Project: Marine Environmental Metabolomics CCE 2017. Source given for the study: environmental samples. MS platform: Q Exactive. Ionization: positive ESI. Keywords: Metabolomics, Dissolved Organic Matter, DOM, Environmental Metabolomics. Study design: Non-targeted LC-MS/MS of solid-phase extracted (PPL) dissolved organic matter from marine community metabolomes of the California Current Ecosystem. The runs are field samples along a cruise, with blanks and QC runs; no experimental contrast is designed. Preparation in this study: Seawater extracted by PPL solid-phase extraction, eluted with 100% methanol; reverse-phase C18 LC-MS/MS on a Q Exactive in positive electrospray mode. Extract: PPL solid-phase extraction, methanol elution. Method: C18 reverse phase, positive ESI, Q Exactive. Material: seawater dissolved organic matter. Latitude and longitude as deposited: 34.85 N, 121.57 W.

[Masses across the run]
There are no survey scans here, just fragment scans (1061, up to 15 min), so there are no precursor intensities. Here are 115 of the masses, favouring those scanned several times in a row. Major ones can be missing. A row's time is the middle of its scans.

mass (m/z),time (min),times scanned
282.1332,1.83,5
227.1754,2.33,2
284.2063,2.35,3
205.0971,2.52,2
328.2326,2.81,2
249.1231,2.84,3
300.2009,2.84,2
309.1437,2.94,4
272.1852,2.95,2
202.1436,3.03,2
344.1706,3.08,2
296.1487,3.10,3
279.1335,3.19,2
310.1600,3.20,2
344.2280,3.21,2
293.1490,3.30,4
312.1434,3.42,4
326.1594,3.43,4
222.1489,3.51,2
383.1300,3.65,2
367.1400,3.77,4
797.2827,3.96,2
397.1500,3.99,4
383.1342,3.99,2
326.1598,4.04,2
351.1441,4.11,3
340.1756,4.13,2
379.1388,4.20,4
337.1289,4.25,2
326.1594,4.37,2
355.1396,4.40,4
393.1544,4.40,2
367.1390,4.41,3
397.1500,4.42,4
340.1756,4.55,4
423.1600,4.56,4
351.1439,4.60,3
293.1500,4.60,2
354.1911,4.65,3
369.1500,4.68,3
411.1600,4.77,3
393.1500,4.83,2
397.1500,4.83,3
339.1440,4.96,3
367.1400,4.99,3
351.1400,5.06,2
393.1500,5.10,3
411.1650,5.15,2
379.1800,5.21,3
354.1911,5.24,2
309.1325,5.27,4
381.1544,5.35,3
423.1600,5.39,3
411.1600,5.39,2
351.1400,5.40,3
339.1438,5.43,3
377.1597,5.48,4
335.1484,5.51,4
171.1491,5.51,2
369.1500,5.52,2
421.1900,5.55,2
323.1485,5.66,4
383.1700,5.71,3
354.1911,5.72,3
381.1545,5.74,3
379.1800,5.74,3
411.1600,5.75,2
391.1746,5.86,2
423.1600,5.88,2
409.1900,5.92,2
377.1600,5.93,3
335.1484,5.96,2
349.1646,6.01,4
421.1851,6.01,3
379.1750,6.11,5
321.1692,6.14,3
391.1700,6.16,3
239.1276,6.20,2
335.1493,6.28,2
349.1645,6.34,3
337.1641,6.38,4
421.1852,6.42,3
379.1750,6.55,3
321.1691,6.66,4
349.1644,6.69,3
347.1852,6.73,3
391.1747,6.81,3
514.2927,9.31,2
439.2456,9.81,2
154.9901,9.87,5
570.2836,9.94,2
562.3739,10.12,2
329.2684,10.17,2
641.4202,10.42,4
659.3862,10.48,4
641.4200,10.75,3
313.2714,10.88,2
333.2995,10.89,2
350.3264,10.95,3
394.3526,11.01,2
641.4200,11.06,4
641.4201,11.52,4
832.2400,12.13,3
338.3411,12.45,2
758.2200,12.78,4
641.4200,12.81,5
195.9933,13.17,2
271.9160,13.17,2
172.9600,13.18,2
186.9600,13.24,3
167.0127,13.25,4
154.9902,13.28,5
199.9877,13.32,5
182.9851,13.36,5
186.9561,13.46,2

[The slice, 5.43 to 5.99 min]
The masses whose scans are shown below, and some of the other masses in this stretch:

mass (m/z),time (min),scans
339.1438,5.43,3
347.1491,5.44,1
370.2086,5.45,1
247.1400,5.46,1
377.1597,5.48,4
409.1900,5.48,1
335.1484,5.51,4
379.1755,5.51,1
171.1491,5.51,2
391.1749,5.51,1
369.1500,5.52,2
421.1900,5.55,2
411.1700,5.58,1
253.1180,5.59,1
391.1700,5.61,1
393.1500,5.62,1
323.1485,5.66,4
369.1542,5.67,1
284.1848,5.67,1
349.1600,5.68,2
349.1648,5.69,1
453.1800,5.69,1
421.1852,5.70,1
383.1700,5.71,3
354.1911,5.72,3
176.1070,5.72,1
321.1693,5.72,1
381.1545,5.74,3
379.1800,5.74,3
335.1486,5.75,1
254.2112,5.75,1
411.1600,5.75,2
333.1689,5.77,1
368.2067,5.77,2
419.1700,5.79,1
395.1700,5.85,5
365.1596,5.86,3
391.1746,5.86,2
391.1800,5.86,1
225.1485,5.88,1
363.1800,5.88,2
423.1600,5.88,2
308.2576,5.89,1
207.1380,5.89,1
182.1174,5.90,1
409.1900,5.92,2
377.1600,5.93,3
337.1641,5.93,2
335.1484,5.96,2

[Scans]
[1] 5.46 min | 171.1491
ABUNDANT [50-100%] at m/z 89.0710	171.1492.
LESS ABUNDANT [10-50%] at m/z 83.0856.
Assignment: C9H19N2O+; most likely C9H18N2O as [M+H]+. No structure assigned.
Assigned peaks:
- m/z 83.0856 C6H11+ loss of C3H8N2O
- m/z 89.0710 C3H9N2O+ loss of C6H10
- m/z 171.1492 C9H19N2O+ precursor
Possible structures for C9H18N2O [M+H]+ (probability):
- 2-amino-N-cyclohexylpropanamide, CC(N)C(=O)NC1CCCCC1 (0.08)
- 2-(methylamino)-N-(1-methylcyclopentyl)acetamide, CNCC(=O)NC1(C)CCCC1 (0.04)
- 1-Cyclohexyl-3-ethylurea, CCNC(=O)NC1CCCCC1 (0.04)
- not listed (0.84)

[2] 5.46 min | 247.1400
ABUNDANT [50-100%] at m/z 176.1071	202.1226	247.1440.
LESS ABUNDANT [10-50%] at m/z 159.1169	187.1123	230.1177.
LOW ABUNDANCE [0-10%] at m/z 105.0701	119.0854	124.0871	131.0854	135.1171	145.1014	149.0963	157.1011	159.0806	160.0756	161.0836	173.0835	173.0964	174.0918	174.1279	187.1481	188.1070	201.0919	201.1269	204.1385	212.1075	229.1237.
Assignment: Low-mass fragments fit 174.1279 C12H16N+. No formula scored well. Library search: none.

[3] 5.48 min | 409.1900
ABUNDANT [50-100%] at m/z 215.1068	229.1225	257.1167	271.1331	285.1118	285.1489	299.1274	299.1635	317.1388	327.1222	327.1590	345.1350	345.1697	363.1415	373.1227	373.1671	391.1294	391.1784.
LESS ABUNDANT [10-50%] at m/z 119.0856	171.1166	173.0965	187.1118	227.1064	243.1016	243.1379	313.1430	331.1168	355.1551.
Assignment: Probably not a sample metabolite as such: calcium adduct ion, CaC17H36NO5Cl+.

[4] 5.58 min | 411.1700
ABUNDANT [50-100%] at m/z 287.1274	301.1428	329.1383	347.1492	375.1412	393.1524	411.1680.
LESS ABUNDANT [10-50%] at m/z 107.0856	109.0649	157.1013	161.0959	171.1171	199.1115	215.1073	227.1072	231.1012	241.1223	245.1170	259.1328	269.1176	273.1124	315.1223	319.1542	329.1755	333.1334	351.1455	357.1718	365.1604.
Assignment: Probably not a sample metabolite as such: calcium adduct ion, CaC16H34NO6Cl+. This scan alone may not settle the call.

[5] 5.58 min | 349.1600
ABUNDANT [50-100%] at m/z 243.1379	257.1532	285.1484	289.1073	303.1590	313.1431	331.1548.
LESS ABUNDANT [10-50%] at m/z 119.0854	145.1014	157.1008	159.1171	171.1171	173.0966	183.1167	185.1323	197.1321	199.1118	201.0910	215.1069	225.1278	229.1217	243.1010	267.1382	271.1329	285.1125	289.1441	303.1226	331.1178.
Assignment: Low-mass fragments fit 171.1171 C13H15+, 159.1171 C12H15+, 157.1008 C12H13+, 145.1014 C11H13+, 119.0854 C9H11+. No formula scored well. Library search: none.

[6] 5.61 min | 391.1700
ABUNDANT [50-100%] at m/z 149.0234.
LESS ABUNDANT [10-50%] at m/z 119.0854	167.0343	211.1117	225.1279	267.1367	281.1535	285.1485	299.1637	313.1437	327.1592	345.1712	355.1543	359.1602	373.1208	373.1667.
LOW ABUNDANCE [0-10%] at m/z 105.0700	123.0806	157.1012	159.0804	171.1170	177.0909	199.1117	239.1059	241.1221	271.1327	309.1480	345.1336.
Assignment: Low-mass fragments fit 171.1170 C13H15+, 157.1012 C12H13+, 123.0806 C8H11O+, 119.0854 C9H11+, 105.0700 C8H9+. No formula scored well. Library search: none.

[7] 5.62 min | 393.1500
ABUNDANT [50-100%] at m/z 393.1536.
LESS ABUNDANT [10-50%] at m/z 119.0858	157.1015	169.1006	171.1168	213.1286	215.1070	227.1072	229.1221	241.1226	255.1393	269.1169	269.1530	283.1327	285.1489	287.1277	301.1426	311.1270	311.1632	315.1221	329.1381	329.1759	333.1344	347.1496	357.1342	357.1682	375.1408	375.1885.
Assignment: Probably not a sample metabolite as such: calcium adduct ion, CaC15H31NO6S+.

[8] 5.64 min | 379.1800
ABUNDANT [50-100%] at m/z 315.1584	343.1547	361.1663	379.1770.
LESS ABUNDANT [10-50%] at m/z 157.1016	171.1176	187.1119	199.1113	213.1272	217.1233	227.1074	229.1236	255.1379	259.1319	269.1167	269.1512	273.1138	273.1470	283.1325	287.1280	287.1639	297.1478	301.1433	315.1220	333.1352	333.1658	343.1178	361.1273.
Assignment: Probably not a sample metabolite as such: calcium adduct ion, CaC16H34NO4Cl+.

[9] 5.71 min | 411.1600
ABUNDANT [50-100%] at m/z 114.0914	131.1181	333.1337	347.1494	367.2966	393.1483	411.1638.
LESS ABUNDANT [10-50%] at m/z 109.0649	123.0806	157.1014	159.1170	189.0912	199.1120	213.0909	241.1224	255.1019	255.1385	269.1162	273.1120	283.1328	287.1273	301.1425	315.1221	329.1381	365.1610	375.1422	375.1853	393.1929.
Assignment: Probably not a sample metabolite as such: calcium adduct ion, CaC15H33NO7S+.

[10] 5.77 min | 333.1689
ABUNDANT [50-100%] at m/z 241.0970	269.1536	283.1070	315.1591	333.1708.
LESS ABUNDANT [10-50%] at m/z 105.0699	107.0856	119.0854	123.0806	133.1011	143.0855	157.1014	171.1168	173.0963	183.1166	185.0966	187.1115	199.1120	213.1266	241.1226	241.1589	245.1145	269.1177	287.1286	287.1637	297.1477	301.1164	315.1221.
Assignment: Tentative composition C19H25O5+.
Assigned peaks:
- m/z 105.0699 C8H9+
- m/z 107.0856 C8H11+
- m/z 119.0854 C9H11+
- m/z 123.0806 C8H11O+
- m/z 133.1011 C10H13+
- m/z 143.0855 C11H11+ loss of C8H14O5
- m/z 157.1014 C12H13+ loss of C7H12O5
- m/z 171.1168 C13H15+ loss of C6H10O5
- m/z 173.0963 C12H13O+ loss of C7H12O4
- m/z 183.1166 C14H15+ loss of C5H10O5
- m/z 185.0966 C13H13O+ loss of C6H12O4
- m/z 187.1115 C13H15O+ loss of C6H10O4
- m/z 199.1120 C14H15O+ loss of C5H10O4
- m/z 213.1266 C15H17O+ loss of C4H8O4
- m/z 241.1226 C16H17O2+ loss of C3H8O3
- m/z 241.1589 C17H21O+ loss of C2H4O4
- m/z 269.1177 C17H17O3+
- m/z 269.1536 C18H21O2+ loss of CH2O2 + H2O
- m/z 287.1286 C17H19O4+ loss of C2H6O
- m/z 287.1637 C18H23O3+ loss of CH2O2
- m/z 297.1477 C19H21O3+ loss of 2 H2O
- m/z 315.1591 C19H23O4+ loss of H2O
- m/z 333.1708 C19H25O5+ precursor

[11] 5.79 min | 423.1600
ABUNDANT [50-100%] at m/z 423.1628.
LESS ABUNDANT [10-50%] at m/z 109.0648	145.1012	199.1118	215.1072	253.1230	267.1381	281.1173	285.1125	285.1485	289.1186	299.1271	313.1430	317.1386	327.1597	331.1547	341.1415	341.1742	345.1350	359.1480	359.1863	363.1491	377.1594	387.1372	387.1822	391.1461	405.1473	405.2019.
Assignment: Probably not a sample metabolite as such: calcium adduct ion, CaC16H33NO7S+. This scan alone may not settle the call.

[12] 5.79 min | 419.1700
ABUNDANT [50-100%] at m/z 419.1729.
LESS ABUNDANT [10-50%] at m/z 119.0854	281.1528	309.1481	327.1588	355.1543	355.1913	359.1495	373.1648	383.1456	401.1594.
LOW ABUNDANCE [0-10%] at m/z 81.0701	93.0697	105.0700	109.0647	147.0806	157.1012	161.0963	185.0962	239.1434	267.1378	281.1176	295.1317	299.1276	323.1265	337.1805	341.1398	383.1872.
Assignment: Precursor loses H2O to 401.1594, CH2O2 to 373.1648, C2H4O2 to 359.1495, CH2O2 + H2O to 355.1543. Low-mass fragments fit 157.1012 C12H13+, 119.0854 C9H11+, 109.0647 C7H9O+, 105.0700 C8H9+, 93.0697 C7H9+, 81.0701 C6H9+. No formula scored well. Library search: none.

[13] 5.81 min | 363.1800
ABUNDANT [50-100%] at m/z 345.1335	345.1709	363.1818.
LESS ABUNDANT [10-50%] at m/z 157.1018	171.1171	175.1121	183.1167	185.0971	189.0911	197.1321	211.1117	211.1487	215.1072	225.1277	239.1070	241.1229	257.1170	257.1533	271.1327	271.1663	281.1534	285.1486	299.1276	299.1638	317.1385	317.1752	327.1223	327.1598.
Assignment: C20H27O6+; most likely C20H26O6 as [M+H]+. No structure assigned.
Assigned peaks:
- m/z 157.1018 C12H13+
- m/z 171.1171 C13H15+ loss of C7H12O6
- m/z 175.1121 C12H15O+ loss of C8H12O5
- m/z 183.1167 C14H15+ loss of C6H12O6
- m/z 185.0971 C13H13O+ loss of C7H14O5
- m/z 189.0911 C12H13O2+ loss of C8H14O4
- m/z 197.1321 C15H17+ loss of C5H10O6
- m/z 211.1117 C15H15O+ loss of C5H12O5
- m/z 211.1487 C16H19+ loss of C4H8O6
- m/z 215.1072 C14H15O2+ loss of C6H12O4
- m/z 225.1277 C16H17O+ loss of C4H10O5
- m/z 241.1229 C16H17O2+ loss of C4H10O4
- m/z 257.1170 C16H17O3+ loss of C4H10O3
- m/z 257.1533 C17H21O2+ loss of C3H6O4
- m/z 271.1327 C17H19O3+ loss of C3H8O3
- m/z 281.1534 C19H21O2+
- m/z 285.1486 C18H21O3+ loss of C2H6O3
- m/z 299.1276 C18H19O4+
- m/z 299.1638 C19H23O3+ loss of CH2O2 + H2O
- m/z 317.1385 C18H21O5+ loss of C2H6O
- m/z 317.1752 C19H25O4+ loss of CH2O2
- m/z 327.1598 C20H23O4+ loss of 2 H2O
- m/z 345.1709 C20H25O5+ loss of H2O
- m/z 363.1818 C20H27O6+ precursor

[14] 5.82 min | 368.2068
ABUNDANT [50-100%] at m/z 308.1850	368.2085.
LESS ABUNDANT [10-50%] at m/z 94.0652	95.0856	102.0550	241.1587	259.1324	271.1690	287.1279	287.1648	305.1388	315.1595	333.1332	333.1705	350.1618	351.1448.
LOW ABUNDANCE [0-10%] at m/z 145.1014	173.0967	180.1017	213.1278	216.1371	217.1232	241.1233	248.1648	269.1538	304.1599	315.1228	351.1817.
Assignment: Composition C19H30NO6+; not identified further.
Assigned peaks:
- m/z 95.0856 C7H11+
- m/z 145.1014 C11H13+
- m/z 173.0967 C12H13O+ loss of C7H17NO5
- m/z 180.1017 C10H14NO2+ loss of C9H16O4
- m/z 217.1232 C14H17O2+ loss of C5H13NO4
- m/z 241.1233 C16H17O2+
- m/z 241.1587 C17H21O+
- m/z 248.1648 C15H22NO2+ loss of C4H8O4
- m/z 259.1324 C16H19O3+
- m/z 269.1538 C18H21O2+
- m/z 271.1690 C18H23O2+
- m/z 287.1279 C17H19O4+
- m/z 287.1648 C18H23O3+
- m/z 305.1388 C17H21O5+
- m/z 308.1850 C17H26NO4+ loss of C2H4O2
- m/z 315.1595 C19H23O4+ loss of 2 H2O + NH3
- m/z 333.1705 C19H25O5+ loss of H2O + NH3
- m/z 351.1817 C19H27O6+ loss of NH3
- m/z 368.2085 C19H30NO6+ precursor

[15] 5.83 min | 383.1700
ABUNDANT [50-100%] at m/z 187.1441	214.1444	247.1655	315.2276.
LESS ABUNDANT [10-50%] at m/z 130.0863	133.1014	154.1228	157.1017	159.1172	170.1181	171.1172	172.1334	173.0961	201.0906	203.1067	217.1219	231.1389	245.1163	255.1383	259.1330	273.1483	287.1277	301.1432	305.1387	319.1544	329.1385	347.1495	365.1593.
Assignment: C19H27O8+; most likely C19H26O8 as [M+H]+. No structure assigned.
Assigned peaks:
- m/z 133.1014 C10H13+
- m/z 157.1017 C12H13+
- m/z 159.1172 C12H15+
- m/z 171.1172 C13H15+
- m/z 173.0961 C12H13O+
- m/z 201.0906 C13H13O2+ loss of C6H14O6
- m/z 203.1067 C13H15O2+ loss of C6H12O6
- m/z 217.1219 C14H17O2+ loss of C5H10O6
- m/z 231.1389 C15H19O2+ loss of C4H8O6
- m/z 255.1383 C17H19O2+
- m/z 259.1330 C16H19O3+ loss of C3H8O5
- m/z 273.1483 C17H21O3+ loss of C2H6O5
- m/z 287.1277 C17H19O4+
- m/z 301.1432 C18H21O4+
- m/z 305.1387 C17H21O5+ loss of C2H6O3
- m/z 319.1544 C18H23O5+ loss of CH2O2 + H2O
- m/z 329.1385 C19H21O5+ loss of 3 H2O
- m/z 347.1495 C19H23O6+ loss of 2 H2O
- m/z 365.1593 C19H25O7+ loss of H2O

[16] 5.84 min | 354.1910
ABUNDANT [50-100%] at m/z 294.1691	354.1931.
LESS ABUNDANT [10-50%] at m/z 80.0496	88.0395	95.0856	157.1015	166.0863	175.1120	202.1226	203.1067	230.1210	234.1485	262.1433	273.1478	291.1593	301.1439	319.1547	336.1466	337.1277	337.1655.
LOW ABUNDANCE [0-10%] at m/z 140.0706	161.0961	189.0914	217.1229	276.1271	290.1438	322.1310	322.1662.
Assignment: Composition C18H28NO6+; not identified further. Likely class: Carboxylic acids and derivatives.
Assigned peaks:
- m/z 80.0496 C5H6N+
- m/z 88.0395 C3H6NO2+
- m/z 95.0856 C7H11+
- m/z 140.0706 C7H10NO2+
- m/z 157.1015 C12H13+ loss of C6H15NO6
- m/z 161.0961 C11H13O+ loss of C7H15NO5
- m/z 166.0863 C9H12NO2+ loss of C9H16O4
- m/z 175.1120 C12H15O+ loss of C6H13NO5
- m/z 189.0914 C12H13O2+ loss of C6H15NO4
- m/z 202.1226 C13H16NO+ loss of C5H12O5
- m/z 203.1067 C13H15O2+ loss of C5H13NO4
- m/z 217.1229 C14H17O2+ loss of C4H11NO4
- m/z 234.1485 C14H20NO2+ loss of C4H8O4
- m/z 262.1433 C15H20NO3+ loss of C3H8O3
- m/z 273.1478 C17H21O3+
- m/z 291.1593 C17H23O4+ loss of CH5NO2
- m/z 294.1691 C16H24NO4+ loss of C2H4O2
- m/z 301.1439 C18H21O4+ loss of 2 H2O + NH3
- m/z 319.1547 C18H23O5+ loss of H2O + NH3
- m/z 322.1662 C17H24NO5+ loss of CH4O
- m/z 337.1655 C18H25O6+ loss of NH3
- m/z 354.1931 C18H28NO6+ precursor

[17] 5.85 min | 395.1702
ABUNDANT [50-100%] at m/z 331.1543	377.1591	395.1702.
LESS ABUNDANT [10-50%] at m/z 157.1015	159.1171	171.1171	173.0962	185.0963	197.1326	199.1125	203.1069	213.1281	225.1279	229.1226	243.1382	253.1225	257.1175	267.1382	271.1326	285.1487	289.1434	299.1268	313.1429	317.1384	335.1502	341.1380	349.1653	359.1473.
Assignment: C20H27O8+; most likely C20H26O8 as [M+H]+. No structure assigned.
Assigned peaks:
- m/z 157.1015 C12H13+
- m/z 159.1171 C12H15+
- m/z 171.1171 C13H15+
- m/z 173.0962 C12H13O+
- m/z 185.0963 C13H13O+
- m/z 197.1326 C15H17+ loss of C5H10O8
- m/z 199.1125 C14H15O+ loss of C6H12O7
- m/z 203.1069 C13H15O2+ loss of C7H12O6
- m/z 213.1281 C15H17O+ loss of C5H10O7
- m/z 225.1279 C16H17O+ loss of C4H10O7
- m/z 229.1226 C15H17O2+ loss of C5H10O6
- m/z 243.1382 C16H19O2+ loss of C4H8O6
- m/z 253.1225 C17H17O2+
- m/z 257.1175 C16H17O3+ loss of C4H10O5
- m/z 267.1382 C18H19O2+
- m/z 271.1326 C17H19O3+ loss of C3H8O5
- m/z 285.1487 C18H21O3+ loss of C2H6O5
- m/z 289.1434 C17H21O4+ loss of C3H6O4
- m/z 299.1268 C18H19O4+
- m/z 313.1429 C19H21O4+
- m/z 317.1384 C18H21O5+ loss of C2H6O3
- m/z 331.1543 C19H23O5+ loss of CH2O2 + H2O
- m/z 335.1502 C18H23O6+ loss of C2H4O2
- m/z 341.1380 C20H21O5+ loss of 3 H2O
- m/z 349.1653 C19H25O6+ loss of CH2O2
- m/z 377.1591 C20H25O7+ loss of H2O
- m/z 395.1702 C20H27O8+ precursor

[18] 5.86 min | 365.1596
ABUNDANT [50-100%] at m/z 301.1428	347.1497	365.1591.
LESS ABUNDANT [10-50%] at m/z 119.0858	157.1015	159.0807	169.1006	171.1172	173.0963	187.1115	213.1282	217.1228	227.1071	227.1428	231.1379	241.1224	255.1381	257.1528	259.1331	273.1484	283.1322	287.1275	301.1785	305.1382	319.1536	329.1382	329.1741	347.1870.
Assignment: Composition C19H25O7+; not identified further.
Assigned peaks:
- m/z 119.0858 C9H11+
- m/z 157.1015 C12H13+
- m/z 159.0807 C11H11O+
- m/z 169.1006 C13H13+ loss of C6H12O7
- m/z 171.1172 C13H15+ loss of C6H10O7
- m/z 173.0963 C12H13O+ loss of C7H12O6
- m/z 187.1115 C13H15O+ loss of C6H10O6
- m/z 213.1282 C15H17O+ loss of C4H8O6
- m/z 217.1228 C14H17O2+ loss of C5H8O5
- m/z 227.1071 C15H15O2+ loss of C4H10O5
- m/z 227.1428 C16H19O+ loss of C3H6O6
- m/z 231.1379 C15H19O2+ loss of C4H6O5
- m/z 241.1224 C16H17O2+ loss of C3H8O5
- m/z 255.1381 C17H19O2+ loss of C2H6O5
- m/z 257.1528 C17H21O2+ loss of C2H4O5
- m/z 259.1331 C16H19O3+ loss of C3H6O4
- m/z 273.1484 C17H21O3+ loss of C2H4O4
- m/z 283.1322 C18H19O3+
- m/z 287.1275 C17H19O4+ loss of C2H6O3
- m/z 301.1428 C18H21O4+ loss of CH2O2 + H2O
- m/z 305.1382 C17H21O5+ loss of C2H4O2
- m/z 319.1536 C18H23O5+ loss of CH2O2
- m/z 329.1382 C19H21O5+ loss of 2 H2O
- m/z 347.1497 C19H23O6+ loss of H2O
- m/z 365.1591 C19H25O7+ precursor

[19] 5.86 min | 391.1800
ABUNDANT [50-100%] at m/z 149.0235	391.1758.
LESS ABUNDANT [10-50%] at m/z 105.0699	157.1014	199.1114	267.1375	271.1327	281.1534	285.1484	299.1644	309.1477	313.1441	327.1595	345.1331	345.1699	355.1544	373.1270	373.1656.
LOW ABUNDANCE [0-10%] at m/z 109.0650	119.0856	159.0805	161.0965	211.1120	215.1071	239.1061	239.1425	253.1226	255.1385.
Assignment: Low-mass fragments fit 157.1014 C12H13+, 119.0856 C9H11+, 109.0650 C7H9O+, 105.0699 C8H9+. No formula scored well. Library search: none.

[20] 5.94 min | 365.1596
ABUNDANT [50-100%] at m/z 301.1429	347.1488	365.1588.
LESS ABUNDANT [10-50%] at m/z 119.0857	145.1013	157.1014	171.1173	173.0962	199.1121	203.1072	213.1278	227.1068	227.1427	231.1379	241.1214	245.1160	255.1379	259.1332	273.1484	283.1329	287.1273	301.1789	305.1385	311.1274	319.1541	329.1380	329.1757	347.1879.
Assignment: C19H25O7+; most likely C19H24O7 as [M+H]+. No structure assigned.
Assigned peaks:
- m/z 119.0857 C9H11+
- m/z 145.1013 C11H13+
- m/z 157.1014 C12H13+
- m/z 171.1173 C13H15+ loss of C6H10O7
- m/z 173.0962 C12H13O+ loss of C7H12O6
- m/z 199.1121 C14H15O+ loss of C5H10O6
- m/z 203.1072 C13H15O2+ loss of C6H10O5
- m/z 213.1278 C15H17O+ loss of C4H8O6
- m/z 227.1068 C15H15O2+ loss of C4H10O5
- m/z 227.1427 C16H19O+ loss of C3H6O6
- m/z 231.1379 C15H19O2+ loss of C4H6O5
- m/z 255.1379 C17H19O2+ loss of C2H6O5
- m/z 259.1332 C16H19O3+ loss of C3H6O4
- m/z 273.1484 C17H21O3+ loss of C2H4O4
- m/z 283.1329 C18H19O3+
- m/z 287.1273 C17H19O4+ loss of C2H6O3
- m/z 301.1429 C18H21O4+ loss of CH2O2 + H2O
- m/z 305.1385 C17H21O5+ loss of C2H4O2
- m/z 311.1274 C19H19O4+ loss of 3 H2O
- m/z 319.1541 C18H23O5+ loss of CH2O2
- m/z 329.1380 C19H21O5+ loss of 2 H2O
- m/z 347.1488 C19H23O6+ loss of H2O
- m/z 365.1588 C19H25O7+ precursor

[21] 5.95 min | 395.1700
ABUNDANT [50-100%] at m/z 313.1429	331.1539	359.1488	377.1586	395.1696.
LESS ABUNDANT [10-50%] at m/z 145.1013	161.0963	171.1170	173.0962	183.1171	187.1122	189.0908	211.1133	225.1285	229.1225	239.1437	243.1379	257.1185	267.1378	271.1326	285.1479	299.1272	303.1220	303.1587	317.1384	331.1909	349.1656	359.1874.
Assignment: C20H27O8+; most likely C20H26O8 as [M+H]+. No structure assigned.
Assigned peaks:
- m/z 145.1013 C11H13+
- m/z 161.0963 C11H13O+
- m/z 171.1170 C13H15+
- m/z 173.0962 C12H13O+
- m/z 183.1171 C14H15+
- m/z 187.1122 C13H15O+
- m/z 189.0908 C12H13O2+
- m/z 225.1285 C16H17O+ loss of C4H10O7
- m/z 229.1225 C15H17O2+ loss of C5H10O6
- m/z 239.1437 C17H19O+ loss of C3H8O7
- m/z 243.1379 C16H19O2+ loss of C4H8O6
- m/z 267.1378 C18H19O2+
- m/z 271.1326 C17H19O3+ loss of C3H8O5
- m/z 285.1479 C18H21O3+ loss of C2H6O5
- m/z 299.1272 C18H19O4+
- m/z 303.1220 C17H19O5+ loss of C3H8O3
- m/z 303.1587 C18H23O4+ loss of C2H4O4
- m/z 313.1429 C19H21O4+
- m/z 317.1384 C18H21O5+ loss of C2H6O3
- m/z 331.1539 C19H23O5+ loss of CH2O2 + H2O
- m/z 349.1656 C19H25O6+ loss of CH2O2
- m/z 359.1488 C20H23O6+ loss of 2 H2O
- m/z 377.1586 C20H25O7+ loss of H2O
- m/z 395.1696 C20H27O8+ precursor

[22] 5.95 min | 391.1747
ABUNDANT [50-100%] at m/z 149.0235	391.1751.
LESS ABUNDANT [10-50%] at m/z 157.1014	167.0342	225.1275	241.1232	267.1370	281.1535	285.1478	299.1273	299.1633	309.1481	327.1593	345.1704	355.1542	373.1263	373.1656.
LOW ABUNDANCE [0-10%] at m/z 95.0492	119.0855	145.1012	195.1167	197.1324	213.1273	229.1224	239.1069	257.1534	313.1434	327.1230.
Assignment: Composition C21H27O7+; not identified further.
Assigned peaks:
- m/z 95.0492 C6H7O+
- m/z 119.0855 C9H11+
- m/z 145.1012 C11H13+
- m/z 149.0235 C8H5O3+
- m/z 157.1014 C12H13+
- m/z 167.0342 C8H7O4+
- m/z 195.1167 C15H15+ loss of C6H12O7
- m/z 197.1324 C15H17+ loss of C6H10O7
- m/z 213.1273 C15H17O+ loss of C6H10O6
- m/z 225.1275 C16H17O+ loss of C5H10O6
- m/z 229.1224 C15H17O2+ loss of C6H10O5
- m/z 239.1069 C16H15O2+ loss of C5H12O5
- m/z 241.1232 C16H17O2+ loss of C5H10O5
- m/z 257.1534 C17H21O2+ loss of C4H6O5
- m/z 281.1535 C19H21O2+ loss of C2H6O5
- m/z 285.1478 C18H21O3+ loss of C3H6O4
- m/z 299.1273 C18H19O4+ loss of C3H8O3
- m/z 299.1633 C19H23O3+ loss of C2H4O4
- m/z 309.1481 C20H21O3+
- m/z 313.1434 C19H21O4+ loss of C2H6O3
- m/z 327.1230 C19H19O5+
- m/z 327.1593 C20H23O4+ loss of CH2O2 + H2O
- m/z 345.1704 C20H25O5+ loss of CH2O2
- m/z 355.1542 C21H23O5+ loss of 2 H2O
- m/z 373.1656 C21H25O6+ loss of H2O
- m/z 391.1751 C21H27O7+ precursor

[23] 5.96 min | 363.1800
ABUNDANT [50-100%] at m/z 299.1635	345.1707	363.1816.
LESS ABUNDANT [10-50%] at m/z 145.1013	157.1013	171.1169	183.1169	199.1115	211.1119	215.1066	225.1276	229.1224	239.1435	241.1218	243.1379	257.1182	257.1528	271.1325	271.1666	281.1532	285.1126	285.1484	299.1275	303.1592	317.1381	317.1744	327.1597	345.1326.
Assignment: Composition C20H27O6+; not identified further.
Assigned peaks:
- m/z 145.1013 C11H13+
- m/z 157.1013 C12H13+
- m/z 171.1169 C13H15+ loss of C7H12O6
- m/z 183.1169 C14H15+ loss of C6H12O6
- m/z 199.1115 C14H15O+ loss of C6H12O5
- m/z 211.1119 C15H15O+ loss of C5H12O5
- m/z 215.1066 C14H15O2+ loss of C6H12O4
- m/z 225.1276 C16H17O+ loss of C4H10O5
- m/z 229.1224 C15H17O2+ loss of C5H10O4
- m/z 239.1435 C17H19O+ loss of C3H8O5
- m/z 241.1218 C16H17O2+ loss of C4H10O4
- m/z 243.1379 C16H19O2+ loss of C4H8O4
- m/z 257.1182 C16H17O3+ loss of C4H10O3
- m/z 257.1528 C17H21O2+ loss of C3H6O4
- m/z 271.1325 C17H19O3+ loss of C3H8O3
- m/z 281.1532 C19H21O2+
- m/z 285.1126 C17H17O4+
- m/z 285.1484 C18H21O3+ loss of C2H6O3
- m/z 299.1275 C18H19O4+
- m/z 299.1635 C19H23O3+ loss of CH2O2 + H2O
- m/z 303.1592 C18H23O4+ loss of C2H4O2
- m/z 317.1381 C18H21O5+ loss of C2H6O
- m/z 317.1744 C19H25O4+ loss of CH2O2
- m/z 327.1597 C20H23O4+ loss of 2 H2O
- m/z 345.1707 C20H25O5+ loss of H2O
- m/z 363.1816 C20H27O6+ precursor

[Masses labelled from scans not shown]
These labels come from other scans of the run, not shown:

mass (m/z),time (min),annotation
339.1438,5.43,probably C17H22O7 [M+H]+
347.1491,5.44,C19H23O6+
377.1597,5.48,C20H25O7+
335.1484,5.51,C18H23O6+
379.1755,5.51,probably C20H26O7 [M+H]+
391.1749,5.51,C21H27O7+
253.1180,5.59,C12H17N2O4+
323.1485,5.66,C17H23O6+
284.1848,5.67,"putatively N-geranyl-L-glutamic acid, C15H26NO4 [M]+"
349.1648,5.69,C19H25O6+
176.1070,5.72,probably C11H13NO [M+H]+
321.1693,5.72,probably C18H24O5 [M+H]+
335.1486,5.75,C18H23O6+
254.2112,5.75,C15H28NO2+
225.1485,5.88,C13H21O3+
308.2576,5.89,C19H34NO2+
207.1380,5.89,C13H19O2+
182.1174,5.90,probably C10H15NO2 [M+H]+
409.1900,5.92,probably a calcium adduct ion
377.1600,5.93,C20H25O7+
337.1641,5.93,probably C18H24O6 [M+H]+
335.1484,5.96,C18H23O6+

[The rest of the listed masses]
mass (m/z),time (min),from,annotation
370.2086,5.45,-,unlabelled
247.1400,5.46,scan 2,unlabelled
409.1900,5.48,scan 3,probably a calcium adduct ion
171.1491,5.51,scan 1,probably C9H18N2O [M+H]+
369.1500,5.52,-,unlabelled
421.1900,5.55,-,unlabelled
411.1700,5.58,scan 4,probably a calcium adduct ion
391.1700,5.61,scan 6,unlabelled
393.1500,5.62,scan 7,probably a calcium adduct ion
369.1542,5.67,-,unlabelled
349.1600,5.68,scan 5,unlabelled
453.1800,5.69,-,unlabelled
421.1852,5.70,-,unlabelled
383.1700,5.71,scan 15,probably C19H26O8 [M+H]+
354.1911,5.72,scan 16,C18H28NO6+
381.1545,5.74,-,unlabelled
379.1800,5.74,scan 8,probably a calcium adduct ion
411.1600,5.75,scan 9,probably a calcium adduct ion
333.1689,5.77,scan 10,tentatively C19H25O5+
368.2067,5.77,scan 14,C19H30NO6+
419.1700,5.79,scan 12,unlabelled
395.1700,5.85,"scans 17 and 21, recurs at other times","probably C20H26O8 [M+H]+ (perhaps background, or a peak's tail)"
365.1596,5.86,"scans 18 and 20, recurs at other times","probably C19H24O7 [M+H]+ (perhaps background, or a peak's tail)"
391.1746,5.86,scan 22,C21H27O7+
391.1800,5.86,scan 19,unlabelled
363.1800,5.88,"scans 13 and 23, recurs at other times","probably C20H26O6 [M+H]+ (perhaps background, or a peak's tail)"
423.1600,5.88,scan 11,probably a calcium adduct ion